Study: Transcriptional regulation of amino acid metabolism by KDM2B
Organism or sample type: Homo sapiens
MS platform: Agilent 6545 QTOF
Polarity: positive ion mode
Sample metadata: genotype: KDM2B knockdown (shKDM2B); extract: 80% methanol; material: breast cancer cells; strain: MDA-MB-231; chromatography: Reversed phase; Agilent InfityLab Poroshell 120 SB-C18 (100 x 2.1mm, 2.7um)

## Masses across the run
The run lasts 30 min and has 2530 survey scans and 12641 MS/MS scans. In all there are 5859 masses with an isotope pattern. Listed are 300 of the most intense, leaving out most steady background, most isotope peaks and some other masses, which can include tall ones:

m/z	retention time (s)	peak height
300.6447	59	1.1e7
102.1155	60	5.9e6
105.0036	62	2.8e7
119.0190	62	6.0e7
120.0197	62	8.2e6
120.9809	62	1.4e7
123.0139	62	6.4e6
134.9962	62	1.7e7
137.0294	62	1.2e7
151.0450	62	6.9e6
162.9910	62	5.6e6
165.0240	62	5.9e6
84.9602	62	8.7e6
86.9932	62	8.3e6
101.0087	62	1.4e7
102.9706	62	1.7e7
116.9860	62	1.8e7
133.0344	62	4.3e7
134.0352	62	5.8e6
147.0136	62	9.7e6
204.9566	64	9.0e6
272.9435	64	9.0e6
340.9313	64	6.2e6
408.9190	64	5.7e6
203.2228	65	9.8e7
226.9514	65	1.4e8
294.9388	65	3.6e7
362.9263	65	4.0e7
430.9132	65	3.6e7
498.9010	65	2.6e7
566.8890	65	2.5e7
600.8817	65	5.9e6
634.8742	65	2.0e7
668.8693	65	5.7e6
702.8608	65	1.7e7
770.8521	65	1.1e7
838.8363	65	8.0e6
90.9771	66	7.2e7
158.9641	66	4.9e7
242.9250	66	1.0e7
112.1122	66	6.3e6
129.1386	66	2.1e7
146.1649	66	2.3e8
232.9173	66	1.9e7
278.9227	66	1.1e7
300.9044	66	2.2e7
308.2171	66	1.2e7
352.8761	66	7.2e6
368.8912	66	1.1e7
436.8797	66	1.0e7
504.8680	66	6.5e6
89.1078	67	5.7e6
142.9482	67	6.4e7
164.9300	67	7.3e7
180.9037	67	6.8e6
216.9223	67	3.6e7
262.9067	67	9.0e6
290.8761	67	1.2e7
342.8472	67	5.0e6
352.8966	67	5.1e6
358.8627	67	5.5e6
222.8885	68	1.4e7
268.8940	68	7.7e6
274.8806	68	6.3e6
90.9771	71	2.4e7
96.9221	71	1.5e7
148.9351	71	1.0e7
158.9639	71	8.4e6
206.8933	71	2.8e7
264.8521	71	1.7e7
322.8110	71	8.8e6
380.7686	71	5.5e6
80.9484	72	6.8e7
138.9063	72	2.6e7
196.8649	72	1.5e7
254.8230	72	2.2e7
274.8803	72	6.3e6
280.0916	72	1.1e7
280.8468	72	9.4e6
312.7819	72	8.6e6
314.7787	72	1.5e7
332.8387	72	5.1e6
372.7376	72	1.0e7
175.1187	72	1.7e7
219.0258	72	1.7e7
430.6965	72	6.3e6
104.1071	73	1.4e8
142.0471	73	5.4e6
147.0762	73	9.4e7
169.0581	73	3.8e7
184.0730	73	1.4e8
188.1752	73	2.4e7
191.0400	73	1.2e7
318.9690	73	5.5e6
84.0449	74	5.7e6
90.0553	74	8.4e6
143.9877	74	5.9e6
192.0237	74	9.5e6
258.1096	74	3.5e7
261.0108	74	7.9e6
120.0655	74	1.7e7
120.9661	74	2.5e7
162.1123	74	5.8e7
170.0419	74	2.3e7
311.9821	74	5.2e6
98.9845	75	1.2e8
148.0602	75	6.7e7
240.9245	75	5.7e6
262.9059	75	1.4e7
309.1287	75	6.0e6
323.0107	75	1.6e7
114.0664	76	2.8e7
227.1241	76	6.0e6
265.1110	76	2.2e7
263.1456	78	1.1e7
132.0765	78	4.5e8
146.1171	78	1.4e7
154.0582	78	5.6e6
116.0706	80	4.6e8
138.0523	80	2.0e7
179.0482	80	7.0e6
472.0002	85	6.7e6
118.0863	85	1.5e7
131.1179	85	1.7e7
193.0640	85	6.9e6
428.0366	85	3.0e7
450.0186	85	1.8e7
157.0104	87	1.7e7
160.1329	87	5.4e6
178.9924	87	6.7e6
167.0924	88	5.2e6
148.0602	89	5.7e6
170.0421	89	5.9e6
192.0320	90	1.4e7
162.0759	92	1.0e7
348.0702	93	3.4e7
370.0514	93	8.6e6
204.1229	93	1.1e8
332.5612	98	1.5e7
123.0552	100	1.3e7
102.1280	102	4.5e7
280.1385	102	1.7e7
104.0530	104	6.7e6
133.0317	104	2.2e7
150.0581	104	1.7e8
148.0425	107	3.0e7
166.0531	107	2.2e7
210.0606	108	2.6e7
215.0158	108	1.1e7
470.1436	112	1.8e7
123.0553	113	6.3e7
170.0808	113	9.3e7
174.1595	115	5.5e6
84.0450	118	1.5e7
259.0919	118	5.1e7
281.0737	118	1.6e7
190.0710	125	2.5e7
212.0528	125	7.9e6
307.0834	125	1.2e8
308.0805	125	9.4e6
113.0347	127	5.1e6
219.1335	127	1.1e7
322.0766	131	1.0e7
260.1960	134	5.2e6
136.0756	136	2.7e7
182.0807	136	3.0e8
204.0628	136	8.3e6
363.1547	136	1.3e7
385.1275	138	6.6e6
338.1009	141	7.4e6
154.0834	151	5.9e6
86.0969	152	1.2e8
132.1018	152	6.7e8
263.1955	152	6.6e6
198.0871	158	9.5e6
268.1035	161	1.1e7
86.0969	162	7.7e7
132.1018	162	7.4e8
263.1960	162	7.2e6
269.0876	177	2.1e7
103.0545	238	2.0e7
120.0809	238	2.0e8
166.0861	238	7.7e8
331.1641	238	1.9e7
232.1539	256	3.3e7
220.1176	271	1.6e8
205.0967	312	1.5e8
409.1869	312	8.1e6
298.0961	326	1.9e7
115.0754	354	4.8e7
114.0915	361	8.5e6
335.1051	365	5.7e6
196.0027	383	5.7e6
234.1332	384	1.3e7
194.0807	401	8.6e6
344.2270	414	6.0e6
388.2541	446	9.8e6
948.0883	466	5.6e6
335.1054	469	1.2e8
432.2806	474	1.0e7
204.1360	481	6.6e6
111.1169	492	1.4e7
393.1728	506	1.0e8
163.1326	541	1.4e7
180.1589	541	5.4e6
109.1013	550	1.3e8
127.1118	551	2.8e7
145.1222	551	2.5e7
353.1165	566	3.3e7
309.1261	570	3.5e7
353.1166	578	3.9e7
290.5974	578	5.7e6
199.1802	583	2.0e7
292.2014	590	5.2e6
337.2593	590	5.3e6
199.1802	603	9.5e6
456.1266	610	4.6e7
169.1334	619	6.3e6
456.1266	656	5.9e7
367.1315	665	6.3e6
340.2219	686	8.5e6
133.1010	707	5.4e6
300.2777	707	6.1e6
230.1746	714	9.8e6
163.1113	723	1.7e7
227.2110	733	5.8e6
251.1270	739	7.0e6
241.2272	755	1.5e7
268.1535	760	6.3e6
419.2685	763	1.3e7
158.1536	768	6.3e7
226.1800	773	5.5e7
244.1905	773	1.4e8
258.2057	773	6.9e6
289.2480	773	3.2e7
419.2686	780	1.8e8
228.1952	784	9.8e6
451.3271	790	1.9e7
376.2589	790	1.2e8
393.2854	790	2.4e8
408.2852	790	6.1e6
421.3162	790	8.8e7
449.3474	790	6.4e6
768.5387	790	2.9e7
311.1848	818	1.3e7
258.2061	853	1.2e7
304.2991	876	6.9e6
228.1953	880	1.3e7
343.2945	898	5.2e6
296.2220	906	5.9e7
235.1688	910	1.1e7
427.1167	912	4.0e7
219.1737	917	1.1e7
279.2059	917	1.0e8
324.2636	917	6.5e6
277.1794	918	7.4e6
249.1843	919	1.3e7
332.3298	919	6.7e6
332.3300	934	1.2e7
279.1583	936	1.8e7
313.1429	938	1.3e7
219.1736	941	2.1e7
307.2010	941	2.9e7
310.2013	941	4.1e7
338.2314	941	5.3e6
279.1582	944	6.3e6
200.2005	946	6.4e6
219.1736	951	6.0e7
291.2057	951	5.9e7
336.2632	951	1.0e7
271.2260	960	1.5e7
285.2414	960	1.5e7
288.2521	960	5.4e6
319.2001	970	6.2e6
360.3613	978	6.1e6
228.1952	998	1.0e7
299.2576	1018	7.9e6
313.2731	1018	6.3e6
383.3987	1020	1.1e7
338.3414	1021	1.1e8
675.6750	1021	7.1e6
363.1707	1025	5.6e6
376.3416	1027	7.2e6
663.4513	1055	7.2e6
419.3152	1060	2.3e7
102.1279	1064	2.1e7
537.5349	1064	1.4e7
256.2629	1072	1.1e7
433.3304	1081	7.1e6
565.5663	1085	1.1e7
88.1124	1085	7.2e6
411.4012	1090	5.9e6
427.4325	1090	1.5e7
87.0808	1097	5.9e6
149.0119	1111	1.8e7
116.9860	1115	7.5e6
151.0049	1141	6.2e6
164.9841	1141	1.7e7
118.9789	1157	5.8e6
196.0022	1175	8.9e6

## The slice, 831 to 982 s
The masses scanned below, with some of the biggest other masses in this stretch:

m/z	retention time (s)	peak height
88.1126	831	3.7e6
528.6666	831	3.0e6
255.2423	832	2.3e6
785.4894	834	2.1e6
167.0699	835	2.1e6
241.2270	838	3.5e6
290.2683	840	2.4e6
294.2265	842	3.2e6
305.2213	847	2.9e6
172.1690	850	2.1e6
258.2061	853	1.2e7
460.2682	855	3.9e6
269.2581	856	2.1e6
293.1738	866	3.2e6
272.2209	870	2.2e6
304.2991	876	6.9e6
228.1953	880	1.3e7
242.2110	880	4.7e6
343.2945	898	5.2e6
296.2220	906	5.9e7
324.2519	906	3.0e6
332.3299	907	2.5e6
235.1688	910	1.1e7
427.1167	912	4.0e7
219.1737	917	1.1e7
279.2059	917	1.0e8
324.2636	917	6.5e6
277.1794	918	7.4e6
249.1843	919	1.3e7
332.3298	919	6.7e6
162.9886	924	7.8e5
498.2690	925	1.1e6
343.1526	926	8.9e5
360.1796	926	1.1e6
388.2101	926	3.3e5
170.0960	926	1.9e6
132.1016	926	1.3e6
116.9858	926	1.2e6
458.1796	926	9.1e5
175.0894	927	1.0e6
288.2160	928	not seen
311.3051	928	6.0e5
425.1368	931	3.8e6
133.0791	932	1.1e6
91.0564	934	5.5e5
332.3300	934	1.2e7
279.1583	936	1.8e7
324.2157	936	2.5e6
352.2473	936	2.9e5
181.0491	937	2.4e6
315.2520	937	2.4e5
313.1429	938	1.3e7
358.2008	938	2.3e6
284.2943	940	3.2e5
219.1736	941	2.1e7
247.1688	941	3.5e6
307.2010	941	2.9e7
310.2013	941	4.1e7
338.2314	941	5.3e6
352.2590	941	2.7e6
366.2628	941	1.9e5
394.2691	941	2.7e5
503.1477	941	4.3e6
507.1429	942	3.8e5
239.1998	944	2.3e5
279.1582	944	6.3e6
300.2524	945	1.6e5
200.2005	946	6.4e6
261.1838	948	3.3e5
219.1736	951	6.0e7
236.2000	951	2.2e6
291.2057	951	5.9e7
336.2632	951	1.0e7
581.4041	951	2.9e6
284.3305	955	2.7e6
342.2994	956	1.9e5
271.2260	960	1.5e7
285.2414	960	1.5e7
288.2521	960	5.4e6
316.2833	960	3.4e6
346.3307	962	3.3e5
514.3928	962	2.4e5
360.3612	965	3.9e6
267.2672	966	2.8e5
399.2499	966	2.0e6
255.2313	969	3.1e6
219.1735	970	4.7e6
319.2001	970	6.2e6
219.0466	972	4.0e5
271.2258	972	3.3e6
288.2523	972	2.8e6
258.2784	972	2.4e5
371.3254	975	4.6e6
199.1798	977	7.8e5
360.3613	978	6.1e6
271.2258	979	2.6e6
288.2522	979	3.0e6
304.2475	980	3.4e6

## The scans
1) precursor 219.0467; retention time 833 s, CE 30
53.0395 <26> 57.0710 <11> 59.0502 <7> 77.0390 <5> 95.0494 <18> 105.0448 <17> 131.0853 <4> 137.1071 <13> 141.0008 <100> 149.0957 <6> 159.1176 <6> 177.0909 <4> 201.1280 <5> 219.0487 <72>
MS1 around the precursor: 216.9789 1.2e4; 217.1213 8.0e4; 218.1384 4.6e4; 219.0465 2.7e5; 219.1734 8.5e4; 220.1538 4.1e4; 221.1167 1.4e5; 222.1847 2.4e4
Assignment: Best structure, with high confidence: Diphenylsulfone, O=S(=O)(c1ccccc1)c1ccccc1 (C12H10O2S, [M+H]+). Class: Benzene and substituted derivatives.
Chance of each structure for C12H10O2S [M+H]+: Diphenylsulfone, O=S(=O)(c1ccccc1)c1ccccc1 0.91 | not listed 0.09
Assigned peaks: 53.0395 C4H5+ | 77.0390 C6H5+ phenyl | 95.0494 C6H7O+ | 131.0853 C10H11+ loss of C2O2S | 141.0008 C6H5O2S+ (piece *S(=O)(=O)c1ccccc1) | 219.0487 precursor

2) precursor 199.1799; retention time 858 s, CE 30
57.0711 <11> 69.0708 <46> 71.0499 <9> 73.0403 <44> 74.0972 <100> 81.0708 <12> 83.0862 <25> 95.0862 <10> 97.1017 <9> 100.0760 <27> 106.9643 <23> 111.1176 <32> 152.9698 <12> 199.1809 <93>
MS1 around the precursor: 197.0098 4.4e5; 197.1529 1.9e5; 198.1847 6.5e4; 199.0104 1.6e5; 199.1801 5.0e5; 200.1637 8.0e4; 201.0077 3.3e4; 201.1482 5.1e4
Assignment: C11H23N2O+; most likely C11H22N2O as [M+H]+. No structure assigned.
Chance of each structure for C11H22N2O [M+H]+: 3-cyclohexyl-1,1-diethylurea, CCN(CC)C(=O)NC1CCCCC1 0.10 | not listed 0.90
Assigned peaks: 57.0711 C4H9+ | 69.0708 C5H9+ | 71.0499 C4H7O+ | 73.0403 C2H5N2O+ | 74.0972 C4H12N+ | 81.0708 C6H9+ | 83.0862 C6H11+ | 95.0862 C7H11+ | 97.1017 C7H13+ | 100.0760 C5H10NO+ loss of C6H13N | 111.1176 C8H15+ loss of C3H8N2O | 199.1809 precursor

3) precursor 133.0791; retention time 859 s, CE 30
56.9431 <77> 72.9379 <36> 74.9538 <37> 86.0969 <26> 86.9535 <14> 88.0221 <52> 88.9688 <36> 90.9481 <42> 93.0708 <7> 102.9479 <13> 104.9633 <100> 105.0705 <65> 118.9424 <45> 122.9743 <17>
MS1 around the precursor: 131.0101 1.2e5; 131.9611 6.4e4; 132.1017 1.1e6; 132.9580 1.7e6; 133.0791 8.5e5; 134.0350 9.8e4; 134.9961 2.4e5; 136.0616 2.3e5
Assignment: Ion formula probably C5H13N2S+. Some main peaks are unassigned, so the spectrum may be mixed. The spectrum may be mixed.

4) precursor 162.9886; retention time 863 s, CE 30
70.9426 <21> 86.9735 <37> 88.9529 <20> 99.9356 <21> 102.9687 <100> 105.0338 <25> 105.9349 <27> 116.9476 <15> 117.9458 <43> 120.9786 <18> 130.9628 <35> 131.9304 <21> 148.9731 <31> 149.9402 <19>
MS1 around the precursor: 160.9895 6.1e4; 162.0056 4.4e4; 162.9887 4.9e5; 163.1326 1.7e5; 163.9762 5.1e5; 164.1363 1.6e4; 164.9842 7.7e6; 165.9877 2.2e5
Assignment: Likely inorganic or metal-containing ion.

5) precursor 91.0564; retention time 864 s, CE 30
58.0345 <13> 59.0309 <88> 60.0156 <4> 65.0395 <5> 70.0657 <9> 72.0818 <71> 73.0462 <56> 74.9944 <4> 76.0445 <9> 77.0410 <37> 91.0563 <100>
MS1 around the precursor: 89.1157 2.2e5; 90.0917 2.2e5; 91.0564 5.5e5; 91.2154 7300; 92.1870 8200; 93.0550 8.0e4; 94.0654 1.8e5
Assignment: Neutral losses: H2O to 73.0462, CH4O to 59.0309.

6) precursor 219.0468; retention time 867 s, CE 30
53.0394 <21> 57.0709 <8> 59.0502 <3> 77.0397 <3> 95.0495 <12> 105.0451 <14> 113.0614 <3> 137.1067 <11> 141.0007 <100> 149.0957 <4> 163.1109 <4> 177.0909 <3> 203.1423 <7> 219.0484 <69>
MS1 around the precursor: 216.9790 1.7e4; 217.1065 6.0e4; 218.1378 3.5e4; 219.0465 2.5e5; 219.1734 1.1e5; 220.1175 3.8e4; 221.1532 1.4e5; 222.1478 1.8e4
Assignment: [M+H]+ of C12H10O2S, probably Diphenylsulfone, O=S(=O)(c1ccccc1)c1ccccc1. Class: Benzene and substituted derivatives. A better scan would help confirm this.
Chance of each structure for C12H10O2S [M+H]+: Diphenylsulfone, O=S(=O)(c1ccccc1)c1ccccc1 0.84 | not listed 0.16
Assigned peaks: 53.0394 C4H5+ | 95.0495 C6H7O+ | 141.0007 C6H5O2S+ (piece *S(=O)(=O)c1ccccc1) | 219.0484 precursor

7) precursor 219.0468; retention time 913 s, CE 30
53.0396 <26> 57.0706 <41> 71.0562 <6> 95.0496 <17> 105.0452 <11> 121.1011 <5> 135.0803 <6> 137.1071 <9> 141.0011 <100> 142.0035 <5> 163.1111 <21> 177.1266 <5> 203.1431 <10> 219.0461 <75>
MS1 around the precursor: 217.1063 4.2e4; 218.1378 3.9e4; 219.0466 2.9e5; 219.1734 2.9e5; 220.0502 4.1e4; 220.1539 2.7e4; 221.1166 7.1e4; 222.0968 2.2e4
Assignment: [M+H]+ of C12H10O2S, probably Diphenylsulfone, O=S(=O)(c1ccccc1)c1ccccc1. Class: Benzene and substituted derivatives. The spectrum may be mixed.
Chance of each structure for C12H10O2S [M+H]+: Diphenylsulfone, O=S(=O)(c1ccccc1)c1ccccc1 0.89 | not listed 0.11
Assigned peaks: 53.0396 C4H5+ | 95.0496 C6H7O+ | 141.0011 C6H5O2S+ (piece *S(=O)(=O)c1ccccc1) | 219.0461 precursor

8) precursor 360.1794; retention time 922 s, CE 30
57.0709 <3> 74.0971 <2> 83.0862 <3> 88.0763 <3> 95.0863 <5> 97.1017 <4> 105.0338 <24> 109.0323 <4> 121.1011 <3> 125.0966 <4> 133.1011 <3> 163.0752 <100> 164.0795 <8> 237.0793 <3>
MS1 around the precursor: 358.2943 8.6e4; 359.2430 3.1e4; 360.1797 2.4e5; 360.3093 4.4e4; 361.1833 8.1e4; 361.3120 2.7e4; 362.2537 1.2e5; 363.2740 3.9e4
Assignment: [M+NH4]+ of C20H22O5; best candidate, uncertain: Di(propylene glycol) dibenzoate, CC(COCC(C)OC(=O)c1ccccc1)OC(=O)c1ccccc1. Class: Benzene and substituted derivatives.
Chance of each structure for C20H22O5 [M+NH4]+: Di(propylene glycol) dibenzoate, CC(COCC(C)OC(=O)c1ccccc1)OC(=O)c1ccccc1 0.60 | 2-(2-benzoyloxypropoxy)propyl benzoate, CC(COC(=O)c1ccccc1)OCC(C)OC(=O)c1ccccc1 0.14 | 2-(1-benzoyloxypropan-2-yloxy)propyl benzoate, CC(COC(=O)c1ccccc1)OC(C)COC(=O)c1ccccc1 0.06 | 3-(3-benzoyloxypropoxy)propyl benzoate, O=C(OCCCOCCCOC(=O)c1ccccc1)c1ccccc1 0.04 | not listed 0.16
Assigned peaks: 95.0863 C7H11+ | 97.1017 C7H13+ | 105.0338 C7H5O+ | 163.0752 C10H11O2+

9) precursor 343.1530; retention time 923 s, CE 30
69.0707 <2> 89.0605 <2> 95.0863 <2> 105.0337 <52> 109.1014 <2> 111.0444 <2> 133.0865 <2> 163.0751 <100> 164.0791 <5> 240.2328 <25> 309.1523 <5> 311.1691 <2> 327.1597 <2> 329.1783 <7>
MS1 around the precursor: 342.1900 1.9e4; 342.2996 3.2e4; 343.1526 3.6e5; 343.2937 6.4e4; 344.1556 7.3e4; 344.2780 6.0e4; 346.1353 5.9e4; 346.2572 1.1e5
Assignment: Elutes with scan 8, and together they fit one molecule, C20H22O5, as [M+NH4]+ there and [M+H]+ here. [M+H]+ of C20H22O5; best candidate, uncertain: Di(propylene glycol) dibenzoate, CC(COCC(C)OC(=O)c1ccccc1)OC(=O)c1ccccc1. Class: Benzene and substituted derivatives.
Chance of each structure for C20H22O5 [M+H]+: Di(propylene glycol) dibenzoate, CC(COCC(C)OC(=O)c1ccccc1)OC(=O)c1ccccc1 0.59 | 2-(2-benzoyloxypropoxy)propyl benzoate, CC(COC(=O)c1ccccc1)OCC(C)OC(=O)c1ccccc1 0.11 | 3-(3-benzoyloxypropoxy)propyl benzoate, O=C(OCCCOCCCOC(=O)c1ccccc1)c1ccccc1 0.10 | 2-(1-benzoyloxypropan-2-yloxy)propyl benzoate, CC(COC(=O)c1ccccc1)OC(C)COC(=O)c1ccccc1 0.09 | not listed 0.11
Assigned peaks: 105.0337 C7H5O+ | 163.0751 C10H11O2+

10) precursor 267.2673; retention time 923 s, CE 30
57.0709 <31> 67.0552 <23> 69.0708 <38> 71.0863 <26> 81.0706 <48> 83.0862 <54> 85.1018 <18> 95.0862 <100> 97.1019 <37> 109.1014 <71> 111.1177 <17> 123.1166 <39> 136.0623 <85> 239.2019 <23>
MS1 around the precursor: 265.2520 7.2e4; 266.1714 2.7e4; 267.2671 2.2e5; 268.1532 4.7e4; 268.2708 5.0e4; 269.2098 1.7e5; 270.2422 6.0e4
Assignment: C18H35O+; most likely C18H34O as [M+H]+. No structure assigned. Class: Fatty Acyls.
Assigned peaks: 57.0709 C4H9+ | 67.0552 C5H7+ | 69.0708 C5H9+ | 71.0863 C5H11+ | 81.0706 C6H9+ | 83.0862 C6H11+ | 85.1018 C6H13+ | 95.0862 C7H11+ | 97.1019 C7H13+ | 109.1014 C8H13+ | 111.1177 C8H15+ | 123.1166 C9H15+

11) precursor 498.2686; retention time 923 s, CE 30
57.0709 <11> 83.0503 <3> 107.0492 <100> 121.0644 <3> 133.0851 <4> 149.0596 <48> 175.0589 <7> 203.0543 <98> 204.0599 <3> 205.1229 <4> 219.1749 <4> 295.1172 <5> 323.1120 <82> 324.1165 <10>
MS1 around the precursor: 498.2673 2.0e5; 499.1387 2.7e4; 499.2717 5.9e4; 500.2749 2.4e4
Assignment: Formula only (level 4): C24H34F3N5O3, [M+H]+.
Assigned peaks: 57.0709 C4H9+ | 107.0492 C7H7O+ | 149.0596 C9H9O2+ | 175.0589 C5H10F3O3+ | 203.0543 C7H6F3N4+ | 205.1229 C13H17O2+ | 295.1172 C14H14F3N4+ | 323.1120 C15H14F3N4O+

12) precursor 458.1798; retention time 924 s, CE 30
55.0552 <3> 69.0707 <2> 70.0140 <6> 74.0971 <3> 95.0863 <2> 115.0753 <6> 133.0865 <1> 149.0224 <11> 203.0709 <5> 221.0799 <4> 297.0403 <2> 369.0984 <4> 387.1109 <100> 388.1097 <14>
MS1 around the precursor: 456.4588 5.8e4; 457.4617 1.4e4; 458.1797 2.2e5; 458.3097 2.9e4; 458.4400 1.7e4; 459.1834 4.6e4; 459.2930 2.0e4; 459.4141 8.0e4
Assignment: C24H28NO8+; most likely C24H24O8 as [M+NH4]+. No structure assigned.

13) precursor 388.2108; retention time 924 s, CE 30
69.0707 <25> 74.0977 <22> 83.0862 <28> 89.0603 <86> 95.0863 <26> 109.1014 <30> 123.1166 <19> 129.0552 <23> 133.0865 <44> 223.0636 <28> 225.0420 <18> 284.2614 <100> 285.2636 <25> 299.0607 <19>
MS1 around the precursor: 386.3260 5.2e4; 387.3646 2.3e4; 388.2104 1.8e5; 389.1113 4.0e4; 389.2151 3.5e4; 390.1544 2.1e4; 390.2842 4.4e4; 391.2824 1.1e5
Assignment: Ion formula probably C22H30NO5+.
Assigned peaks: 69.0707 C5H9+ | 83.0862 C6H11+ | 95.0863 C7H11+ | 109.1014 C8H13+ | 123.1166 C9H15+ | 129.0552 C6H9O3+

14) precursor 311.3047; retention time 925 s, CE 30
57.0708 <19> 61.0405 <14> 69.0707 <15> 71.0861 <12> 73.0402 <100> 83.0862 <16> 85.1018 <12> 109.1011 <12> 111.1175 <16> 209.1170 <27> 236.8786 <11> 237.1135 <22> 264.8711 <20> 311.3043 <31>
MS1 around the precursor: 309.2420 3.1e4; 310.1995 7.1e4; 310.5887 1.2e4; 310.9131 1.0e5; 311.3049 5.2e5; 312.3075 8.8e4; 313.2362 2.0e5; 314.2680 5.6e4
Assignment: Ion formula probably C19H39N2O+.
Chance of each structure for C19H38N2O [M+H]+: [(Z)-octadec-9-enyl]urea, CCCCCCCCC=CCCCCCCCCNC(N)=O 0.20 | not listed 0.80
Assigned peaks: 57.0708 C4H9+ | 69.0707 C5H9+ | 71.0861 C5H11+ | 73.0402 C2H5N2O+ | 83.0862 C6H11+ | 85.1018 C6H13+ | 109.1011 C8H13+ | 111.1175 C8H15+ | 311.3043 precursor

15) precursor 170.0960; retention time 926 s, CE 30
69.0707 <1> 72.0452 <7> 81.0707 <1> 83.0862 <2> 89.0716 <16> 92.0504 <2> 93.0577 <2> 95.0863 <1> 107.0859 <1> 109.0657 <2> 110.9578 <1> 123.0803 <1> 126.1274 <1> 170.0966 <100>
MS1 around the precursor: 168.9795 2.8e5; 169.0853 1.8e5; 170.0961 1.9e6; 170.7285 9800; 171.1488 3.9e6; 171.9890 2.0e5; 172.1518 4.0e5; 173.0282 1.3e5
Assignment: Composition C12H12N+; not identified further. May be an in-source fragment.

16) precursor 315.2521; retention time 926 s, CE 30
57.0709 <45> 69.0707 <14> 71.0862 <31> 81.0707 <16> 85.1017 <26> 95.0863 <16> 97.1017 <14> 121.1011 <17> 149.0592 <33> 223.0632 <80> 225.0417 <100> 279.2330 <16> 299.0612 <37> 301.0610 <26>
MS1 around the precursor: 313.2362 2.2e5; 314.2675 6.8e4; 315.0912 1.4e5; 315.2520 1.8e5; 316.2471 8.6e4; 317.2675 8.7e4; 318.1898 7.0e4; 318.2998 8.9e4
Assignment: Ion formula probably C18H35O4+. This ion alone may not settle the call. Some main peaks are unassigned, so the spectrum may be mixed.

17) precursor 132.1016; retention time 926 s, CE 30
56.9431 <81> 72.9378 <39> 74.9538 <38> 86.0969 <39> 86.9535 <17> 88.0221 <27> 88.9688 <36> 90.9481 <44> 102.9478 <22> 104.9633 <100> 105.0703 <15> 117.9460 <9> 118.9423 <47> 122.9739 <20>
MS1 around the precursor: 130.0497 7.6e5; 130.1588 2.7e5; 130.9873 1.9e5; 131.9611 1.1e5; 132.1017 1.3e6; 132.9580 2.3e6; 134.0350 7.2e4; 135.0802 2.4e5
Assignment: Composition C6H14NO2+; not identified further. Some main peaks are unassigned, so the spectrum may be mixed.

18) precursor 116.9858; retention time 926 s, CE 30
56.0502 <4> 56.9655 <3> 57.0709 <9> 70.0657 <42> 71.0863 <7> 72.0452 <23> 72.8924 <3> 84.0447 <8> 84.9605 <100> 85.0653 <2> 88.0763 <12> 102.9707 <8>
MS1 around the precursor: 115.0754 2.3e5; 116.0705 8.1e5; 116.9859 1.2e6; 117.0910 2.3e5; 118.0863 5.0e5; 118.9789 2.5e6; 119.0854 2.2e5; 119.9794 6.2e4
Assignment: Neutral losses: CH4O to 84.9605.

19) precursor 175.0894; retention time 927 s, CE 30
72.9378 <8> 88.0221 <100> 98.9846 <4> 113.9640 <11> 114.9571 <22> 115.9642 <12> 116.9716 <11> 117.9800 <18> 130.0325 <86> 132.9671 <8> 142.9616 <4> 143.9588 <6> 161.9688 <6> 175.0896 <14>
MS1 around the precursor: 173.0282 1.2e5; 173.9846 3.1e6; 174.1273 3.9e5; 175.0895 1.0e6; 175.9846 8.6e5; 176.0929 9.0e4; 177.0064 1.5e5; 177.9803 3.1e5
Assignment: [M+H]+ of C7H14N2OS; best candidate, uncertain: N,N-dimethylmorpholine-4-carbothioamide, CN(C)C(=S)N1CCOCC1.
Chance of each structure for C7H14N2OS [M+H]+: N,N-dimethylmorpholine-4-carbothioamide, CN(C)C(=S)N1CCOCC1 0.54 | not listed 0.46
Assigned peaks: 88.0221 C3H6NS+ loss of C4H9NO | 130.0325 C5H8NOS+ loss of C2H7N | 175.0896 precursor

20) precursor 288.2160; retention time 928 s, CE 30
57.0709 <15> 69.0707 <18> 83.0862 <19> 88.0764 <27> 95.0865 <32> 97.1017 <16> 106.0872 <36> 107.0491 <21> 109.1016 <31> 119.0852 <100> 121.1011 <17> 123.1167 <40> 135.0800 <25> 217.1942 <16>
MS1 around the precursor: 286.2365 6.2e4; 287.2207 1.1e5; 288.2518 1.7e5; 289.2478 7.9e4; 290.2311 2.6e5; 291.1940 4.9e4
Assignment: Composition C15H30NO4+; not identified further.
Assigned peaks: 57.0709 C4H9+ | 69.0707 C5H9+ | 83.0862 C6H11+ | 95.0865 C7H11+ | 97.1017 C7H13+ | 107.0491 C7H7O+ | 109.1016 C8H13+ | 119.0852 C9H11+ | 121.1011 C9H13+ | 123.1167 C9H15+ | 135.0800 C9H11O+

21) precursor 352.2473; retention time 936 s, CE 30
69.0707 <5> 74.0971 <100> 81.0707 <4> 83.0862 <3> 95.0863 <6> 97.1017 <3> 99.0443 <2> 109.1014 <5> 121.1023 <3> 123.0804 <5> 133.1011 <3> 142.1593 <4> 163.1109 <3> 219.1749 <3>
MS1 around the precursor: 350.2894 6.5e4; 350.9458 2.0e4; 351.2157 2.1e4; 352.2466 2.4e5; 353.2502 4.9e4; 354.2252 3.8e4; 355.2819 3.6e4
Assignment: Composition C20H34NO4+; not identified further.
Assigned peaks: 69.0707 C5H9+ | 74.0971 C4H12N+ | 81.0707 C6H9+ | 95.0863 C7H11+ | 109.1014 C8H13+ | 123.0804 C8H11O+

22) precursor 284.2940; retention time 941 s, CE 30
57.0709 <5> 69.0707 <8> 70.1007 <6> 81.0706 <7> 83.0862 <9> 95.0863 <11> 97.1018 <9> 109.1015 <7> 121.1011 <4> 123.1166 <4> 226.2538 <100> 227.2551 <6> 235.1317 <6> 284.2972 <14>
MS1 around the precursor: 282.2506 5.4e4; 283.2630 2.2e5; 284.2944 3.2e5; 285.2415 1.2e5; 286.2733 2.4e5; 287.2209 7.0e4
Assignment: C18H38NO+; most likely C18H37NO as [M+H]+. No structure assigned.
Assigned peaks: 57.0709 C4H9+ | 69.0707 C5H9+ | 81.0706 C6H9+ | 83.0862 C6H11+ | 95.0863 C7H11+ | 97.1018 C7H13+ | 109.1015 C8H13+ | 121.1011 C9H13+ | 123.1166 C9H15+ | 226.2538 C15H32N+ loss of C3H6O | 284.2972 precursor

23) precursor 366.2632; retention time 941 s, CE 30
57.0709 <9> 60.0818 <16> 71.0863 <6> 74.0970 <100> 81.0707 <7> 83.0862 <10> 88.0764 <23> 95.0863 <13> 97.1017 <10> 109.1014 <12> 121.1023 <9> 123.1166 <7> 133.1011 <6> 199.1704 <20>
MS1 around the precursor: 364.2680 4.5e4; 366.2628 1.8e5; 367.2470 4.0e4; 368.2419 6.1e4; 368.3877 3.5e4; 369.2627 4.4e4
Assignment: Composition C21H36NO4+; not identified further.
Assigned peaks: 57.0709 C4H9+ | 71.0863 C5H11+ | 81.0707 C6H9+ | 83.0862 C6H11+ | 95.0863 C7H11+ | 97.1017 C7H13+ | 109.1014 C8H13+ | 121.1023 C9H13+ | 123.1166 C9H15+ | 133.1011 C10H13+ | 199.1704 C12H23O2+

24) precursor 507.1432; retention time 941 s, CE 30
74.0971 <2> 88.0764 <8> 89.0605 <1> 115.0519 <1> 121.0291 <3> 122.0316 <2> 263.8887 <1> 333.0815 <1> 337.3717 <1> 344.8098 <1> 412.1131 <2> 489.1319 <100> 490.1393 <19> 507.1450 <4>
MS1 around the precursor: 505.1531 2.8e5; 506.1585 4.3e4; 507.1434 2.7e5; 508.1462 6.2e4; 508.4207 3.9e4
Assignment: Formula candidates: C32H24FO3S+ 0.11. By mass alone: 88.0764 C4H10NO+.

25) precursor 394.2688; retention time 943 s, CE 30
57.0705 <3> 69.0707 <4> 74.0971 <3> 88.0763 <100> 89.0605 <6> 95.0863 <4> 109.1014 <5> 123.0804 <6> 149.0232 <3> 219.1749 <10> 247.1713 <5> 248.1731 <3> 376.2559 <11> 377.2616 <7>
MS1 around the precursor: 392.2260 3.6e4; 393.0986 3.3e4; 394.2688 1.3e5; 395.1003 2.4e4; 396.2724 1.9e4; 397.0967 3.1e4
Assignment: Ion formula probably C21H36N3O4+.
Assigned peaks: 88.0763 C4H10NO+ | 95.0863 C7H11+ | 109.1014 C8H13+ | 123.0804 C8H11O+ | 219.1749 C15H23O+

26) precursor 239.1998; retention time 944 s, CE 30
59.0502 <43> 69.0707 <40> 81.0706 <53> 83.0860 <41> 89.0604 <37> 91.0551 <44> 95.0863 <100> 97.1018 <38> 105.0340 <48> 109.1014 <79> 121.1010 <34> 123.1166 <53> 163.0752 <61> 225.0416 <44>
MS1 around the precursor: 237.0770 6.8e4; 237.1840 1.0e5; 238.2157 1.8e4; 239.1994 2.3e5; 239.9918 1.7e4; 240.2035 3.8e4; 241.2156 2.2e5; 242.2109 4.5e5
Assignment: Composition C15H27O2+; not identified further.
Assigned peaks: 59.0502 C3H7O+ | 69.0707 C5H9+ | 81.0706 C6H9+ | 83.0860 C6H11+ | 91.0551 C7H7+ | 95.0863 C7H11+ | 97.1018 C7H13+ | 109.1014 C8H13+ | 121.1010 C9H13+ | 123.1166 C9H15+

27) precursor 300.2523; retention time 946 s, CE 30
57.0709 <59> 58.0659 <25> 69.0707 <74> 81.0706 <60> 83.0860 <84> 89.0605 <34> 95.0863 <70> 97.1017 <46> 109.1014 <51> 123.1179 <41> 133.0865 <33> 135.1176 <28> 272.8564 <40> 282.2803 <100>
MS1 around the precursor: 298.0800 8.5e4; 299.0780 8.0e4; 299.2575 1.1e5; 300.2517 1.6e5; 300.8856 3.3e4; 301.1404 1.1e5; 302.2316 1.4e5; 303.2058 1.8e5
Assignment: Composition C17H34NO3+; not identified further.
Assigned peaks: 57.0709 C4H9+ | 69.0707 C5H9+ | 81.0706 C6H9+ | 83.0860 C6H11+ | 95.0863 C7H11+ | 97.1017 C7H13+ | 109.1014 C8H13+ | 123.1179 C9H15+ | 135.1176 C10H15+

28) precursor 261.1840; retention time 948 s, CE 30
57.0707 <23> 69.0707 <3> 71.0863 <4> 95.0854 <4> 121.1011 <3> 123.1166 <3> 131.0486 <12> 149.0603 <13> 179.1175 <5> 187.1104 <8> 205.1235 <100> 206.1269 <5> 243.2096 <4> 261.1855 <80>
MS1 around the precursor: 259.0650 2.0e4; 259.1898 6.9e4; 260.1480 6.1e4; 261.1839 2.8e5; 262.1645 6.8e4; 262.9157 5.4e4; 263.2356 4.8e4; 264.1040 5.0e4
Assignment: C17H25O2+; most likely C17H24O2 as [M+H]+. No structure assigned.
Assigned peaks: 57.0707 C4H9+ | 95.0854 C7H11+ | 131.0486 C9H7O+ | 149.0603 C9H9O2+ | 205.1235 C13H17O2+ loss of C4H8 | 261.1855 precursor

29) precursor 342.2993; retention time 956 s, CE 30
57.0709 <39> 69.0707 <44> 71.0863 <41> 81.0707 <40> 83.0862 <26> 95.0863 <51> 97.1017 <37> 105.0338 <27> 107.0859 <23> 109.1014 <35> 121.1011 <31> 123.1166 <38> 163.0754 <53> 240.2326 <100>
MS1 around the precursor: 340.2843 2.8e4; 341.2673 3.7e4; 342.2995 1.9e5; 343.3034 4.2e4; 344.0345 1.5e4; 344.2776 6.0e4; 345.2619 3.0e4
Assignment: Composition C20H40NO3+; not identified further.
Assigned peaks: 57.0709 C4H9+ | 69.0707 C5H9+ | 71.0863 C5H11+ | 81.0707 C6H9+ | 83.0862 C6H11+ | 95.0863 C7H11+ | 97.1017 C7H13+ | 105.0338 C7H5O+ | 107.0859 C8H11+ | 109.1014 C8H13+ | 121.1011 C9H13+ | 123.1166 C9H15+ | 240.2326 C15H30NO+

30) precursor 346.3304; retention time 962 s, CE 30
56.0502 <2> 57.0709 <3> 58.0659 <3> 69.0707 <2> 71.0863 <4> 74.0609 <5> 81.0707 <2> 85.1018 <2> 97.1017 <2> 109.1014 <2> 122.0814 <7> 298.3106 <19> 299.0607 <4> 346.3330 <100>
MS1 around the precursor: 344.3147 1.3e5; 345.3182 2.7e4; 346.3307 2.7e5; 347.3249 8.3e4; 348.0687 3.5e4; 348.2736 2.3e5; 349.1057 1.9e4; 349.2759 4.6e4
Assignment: Composition C20H44NO3+; not identified further.
Chance of each structure for C20H44NO3 [M]+: CCCCCCCCCCCCCCCC[N+](O)(CCO)CCO (in silico) 0.10 | not listed 0.90
Assigned peaks: 56.0502 C3H6N+ | 57.0709 C4H9+ | 58.0659 C3H8N+ | 69.0707 C5H9+ | 71.0863 C5H11+ | 74.0609 C3H8NO+ | 81.0707 C6H9+ | 85.1018 C6H13+ | 97.1017 C7H13+ | 109.1014 C8H13+ | 122.0814 C4H12NO3+ | 298.3106 C19H40NO+ loss of CH4O2 | 346.3330 precursor

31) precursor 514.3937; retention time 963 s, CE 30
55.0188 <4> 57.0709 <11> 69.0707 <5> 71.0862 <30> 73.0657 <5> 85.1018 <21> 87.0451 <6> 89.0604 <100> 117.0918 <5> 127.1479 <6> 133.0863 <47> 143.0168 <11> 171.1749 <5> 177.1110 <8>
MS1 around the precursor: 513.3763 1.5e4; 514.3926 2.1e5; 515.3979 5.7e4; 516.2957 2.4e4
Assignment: C25H56NO9+; most likely C25H52O9 as [M+NH4]+. No structure assigned. Class: Organooxygen compounds.
Chance of each structure for C25H52O9 [M+NH4]+: CCCCCCCCCOCCOCCOCCOCCOCCOCCOCCOCCO 0.46 | CC(C)CCCCCCOCCOCCOCCOCCOCCOCCOCCOCCO (in silico) 0.03 | not listed 0.51
Assigned peaks: 55.0188 C3H3O+ | 57.0709 C4H9+ | 69.0707 C5H9+ | 71.0862 C5H11+ | 73.0657 C4H9O+ | 85.1018 C6H13+ | 87.0451 C4H7O2+ | 89.0604 C4H9O2+ | 117.0918 C6H13O2+ | 127.1479 C9H19+ | 133.0863 C6H13O3+ | 171.1749 C11H23O+

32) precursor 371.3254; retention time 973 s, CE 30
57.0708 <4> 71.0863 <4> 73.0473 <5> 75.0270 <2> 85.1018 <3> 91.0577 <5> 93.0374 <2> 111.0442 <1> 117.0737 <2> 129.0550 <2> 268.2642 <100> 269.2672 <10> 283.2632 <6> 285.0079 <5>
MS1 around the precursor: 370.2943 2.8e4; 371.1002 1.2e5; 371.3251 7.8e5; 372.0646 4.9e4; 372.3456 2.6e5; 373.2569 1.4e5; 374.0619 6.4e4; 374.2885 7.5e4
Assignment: Composition C21H43N2O3+; not identified further.
Assigned peaks: 71.0863 C5H11+ | 268.2642 C17H34NO+ | 283.2632 C18H35O2+ loss of C3H8N2O

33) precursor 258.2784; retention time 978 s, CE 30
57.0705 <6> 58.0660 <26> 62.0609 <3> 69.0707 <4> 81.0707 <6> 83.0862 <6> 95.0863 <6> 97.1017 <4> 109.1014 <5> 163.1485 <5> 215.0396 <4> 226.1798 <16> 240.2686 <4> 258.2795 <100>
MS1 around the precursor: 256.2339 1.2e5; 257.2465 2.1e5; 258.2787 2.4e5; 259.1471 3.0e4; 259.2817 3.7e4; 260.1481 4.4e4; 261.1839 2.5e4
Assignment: Composition C16H36NO+; not identified further.
Assigned peaks: 57.0705 C4H9+ | 58.0660 C3H8N+ | 62.0609 C2H8NO+ | 69.0707 C5H9+ | 81.0707 C6H9+ | 83.0862 C6H11+ | 95.0863 C7H11+ | 97.1017 C7H13+ | 109.1014 C8H13+ | 240.2686 C16H34N+ loss of H2O | 258.2795 precursor

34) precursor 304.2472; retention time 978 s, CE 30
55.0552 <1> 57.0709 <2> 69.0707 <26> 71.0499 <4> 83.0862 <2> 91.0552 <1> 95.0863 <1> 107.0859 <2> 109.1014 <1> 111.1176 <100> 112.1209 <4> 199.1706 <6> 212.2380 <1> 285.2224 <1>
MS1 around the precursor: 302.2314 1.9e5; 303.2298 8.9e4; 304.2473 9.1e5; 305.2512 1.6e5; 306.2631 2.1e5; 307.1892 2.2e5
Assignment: Composition C16H34NO4+; not identified further. Class: Carboxylic acids and derivatives.
Assigned peaks: 69.0707 C5H9+ | 111.1176 C8H15+ | 199.1706 C12H23O2+

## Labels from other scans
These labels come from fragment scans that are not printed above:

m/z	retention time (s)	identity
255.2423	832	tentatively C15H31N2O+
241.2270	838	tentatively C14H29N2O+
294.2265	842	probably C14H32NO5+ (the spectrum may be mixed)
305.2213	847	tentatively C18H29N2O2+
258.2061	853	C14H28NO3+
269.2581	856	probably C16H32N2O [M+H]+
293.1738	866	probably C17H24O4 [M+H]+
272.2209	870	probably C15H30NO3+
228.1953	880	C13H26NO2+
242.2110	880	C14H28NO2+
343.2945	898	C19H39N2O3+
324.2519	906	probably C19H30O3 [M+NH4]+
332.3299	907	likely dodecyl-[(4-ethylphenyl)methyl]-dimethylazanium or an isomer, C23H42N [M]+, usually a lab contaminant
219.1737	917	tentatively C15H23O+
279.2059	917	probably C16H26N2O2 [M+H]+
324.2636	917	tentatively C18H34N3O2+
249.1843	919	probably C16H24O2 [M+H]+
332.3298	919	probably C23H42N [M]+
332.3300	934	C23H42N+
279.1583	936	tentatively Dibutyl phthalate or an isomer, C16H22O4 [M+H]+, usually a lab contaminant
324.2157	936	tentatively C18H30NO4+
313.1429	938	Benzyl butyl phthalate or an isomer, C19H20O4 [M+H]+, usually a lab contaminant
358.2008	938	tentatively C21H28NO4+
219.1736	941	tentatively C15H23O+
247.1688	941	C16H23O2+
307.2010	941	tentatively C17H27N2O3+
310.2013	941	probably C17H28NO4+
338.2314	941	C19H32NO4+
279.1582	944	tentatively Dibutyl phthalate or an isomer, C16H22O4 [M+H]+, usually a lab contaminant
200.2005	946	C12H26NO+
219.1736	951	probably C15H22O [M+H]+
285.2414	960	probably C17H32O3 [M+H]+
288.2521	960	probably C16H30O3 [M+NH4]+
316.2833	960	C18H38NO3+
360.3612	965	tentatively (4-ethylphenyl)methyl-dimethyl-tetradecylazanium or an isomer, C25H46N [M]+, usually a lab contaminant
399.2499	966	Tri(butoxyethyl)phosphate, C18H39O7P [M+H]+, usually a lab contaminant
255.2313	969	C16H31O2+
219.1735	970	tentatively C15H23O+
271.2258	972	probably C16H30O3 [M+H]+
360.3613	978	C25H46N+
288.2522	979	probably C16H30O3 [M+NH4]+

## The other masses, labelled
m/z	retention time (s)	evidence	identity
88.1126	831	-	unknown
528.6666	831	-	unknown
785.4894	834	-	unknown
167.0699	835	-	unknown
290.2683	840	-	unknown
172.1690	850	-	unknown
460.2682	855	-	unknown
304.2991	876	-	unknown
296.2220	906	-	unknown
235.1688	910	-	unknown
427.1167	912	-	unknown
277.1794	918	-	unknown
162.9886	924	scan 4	probably an inorganic or metal-containing ion
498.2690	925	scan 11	probably C24H34F3N5O3 [M+H]+
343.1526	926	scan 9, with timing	probably [M+H]+ of the molecule that gives 360.1796 (tentatively Di(propylene glycol) dibenzoate), usually a lab contaminant
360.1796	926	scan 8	tentatively Di(propylene glycol) dibenzoate, C20H22O5 [M+NH4]+, usually a lab contaminant
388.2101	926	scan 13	tentatively C22H30NO5+
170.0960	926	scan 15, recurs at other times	probably C12H12N+ (perhaps background, or a peak's tail)
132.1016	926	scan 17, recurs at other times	probably C6H14NO2+ (the spectrum may be mixed) (perhaps background, or a peak's tail)
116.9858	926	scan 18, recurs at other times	unknown (perhaps background, or a peak's tail)
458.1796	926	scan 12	probably C24H24O8 [M+NH4]+
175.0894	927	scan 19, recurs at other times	tentatively N,N-dimethylmorpholine-4-carbothioamide, C7H14N2OS [M+H]+ (perhaps background, or a peak's tail)
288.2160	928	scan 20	C15H30NO4+ (not in the survey scan, so doubtful)
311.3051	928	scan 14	tentatively C19H39N2O+
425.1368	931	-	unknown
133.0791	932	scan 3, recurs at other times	tentatively C5H13N2S+ (the spectrum may be mixed) (perhaps background, or a peak's tail)
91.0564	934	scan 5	unknown
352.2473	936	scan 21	C20H34NO4+
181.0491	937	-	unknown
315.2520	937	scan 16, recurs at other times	tentatively C18H35O4+ (the spectrum may be mixed) (perhaps background, or a peak's tail)
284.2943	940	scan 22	probably C18H37NO [M+H]+
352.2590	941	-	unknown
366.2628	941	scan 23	C21H36NO4+
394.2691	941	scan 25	tentatively C21H36N3O4+
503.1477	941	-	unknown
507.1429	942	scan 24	unknown
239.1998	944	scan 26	C15H27O2+
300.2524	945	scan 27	C17H34NO3+
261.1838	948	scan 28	probably C17H24O2 [M+H]+
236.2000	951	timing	probably [M+NH4]+ of the molecule that gives 219.1736 (C15H22O)
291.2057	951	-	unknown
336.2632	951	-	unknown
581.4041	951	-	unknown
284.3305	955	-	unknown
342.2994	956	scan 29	C20H40NO3+
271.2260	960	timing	probably [M+H]+ of the molecule that gives 288.2521 (C16H30O3)
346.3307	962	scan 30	C20H44NO3+
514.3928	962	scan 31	probably C25H52O9 [M+NH4]+
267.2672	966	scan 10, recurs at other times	probably C18H34O [M+H]+ (perhaps background, or a peak's tail)
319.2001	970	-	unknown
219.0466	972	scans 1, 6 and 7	Diphenylsulfone, C12H10O2S [M+H]+, usually a lab contaminant
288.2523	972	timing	probably [M+NH4]+ of the molecule that gives 271.2258 (C16H30O3)
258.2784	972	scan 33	C16H36NO+
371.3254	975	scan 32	C21H43N2O3+
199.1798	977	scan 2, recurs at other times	probably C11H22N2O [M+H]+ (perhaps background, or a peak's tail)
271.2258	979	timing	probably [M+H]+ of the molecule that gives 288.2522 (C16H30O3)
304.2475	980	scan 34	C16H34NO4+

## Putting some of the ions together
- At 926 s, 2 masses probably come from one molecule, tentatively Di(propylene glycol) dibenzoate (C20H22O5), usually a lab contaminant: 360.1796 [M+NH4]+ and 343.1526 [M+H]+.
- At 951 s, 2 masses probably come from one molecule, C15H22O: 219.1736 [M+H]+ and 236.2000 [M+NH4]+.
- At 960 s, 2 masses probably come from one molecule, C16H30O3: 288.2521 [M+NH4]+ and 271.2260 [M+H]+.
- At 972 s, 2 masses probably come from one molecule, C16H30O3: 271.2258 [M+H]+ and 288.2523 [M+NH4]+.
- At 979 s, 2 masses probably come from one molecule, C16H30O3: 288.2522 [M+NH4]+ and 271.2258 [M+H]+.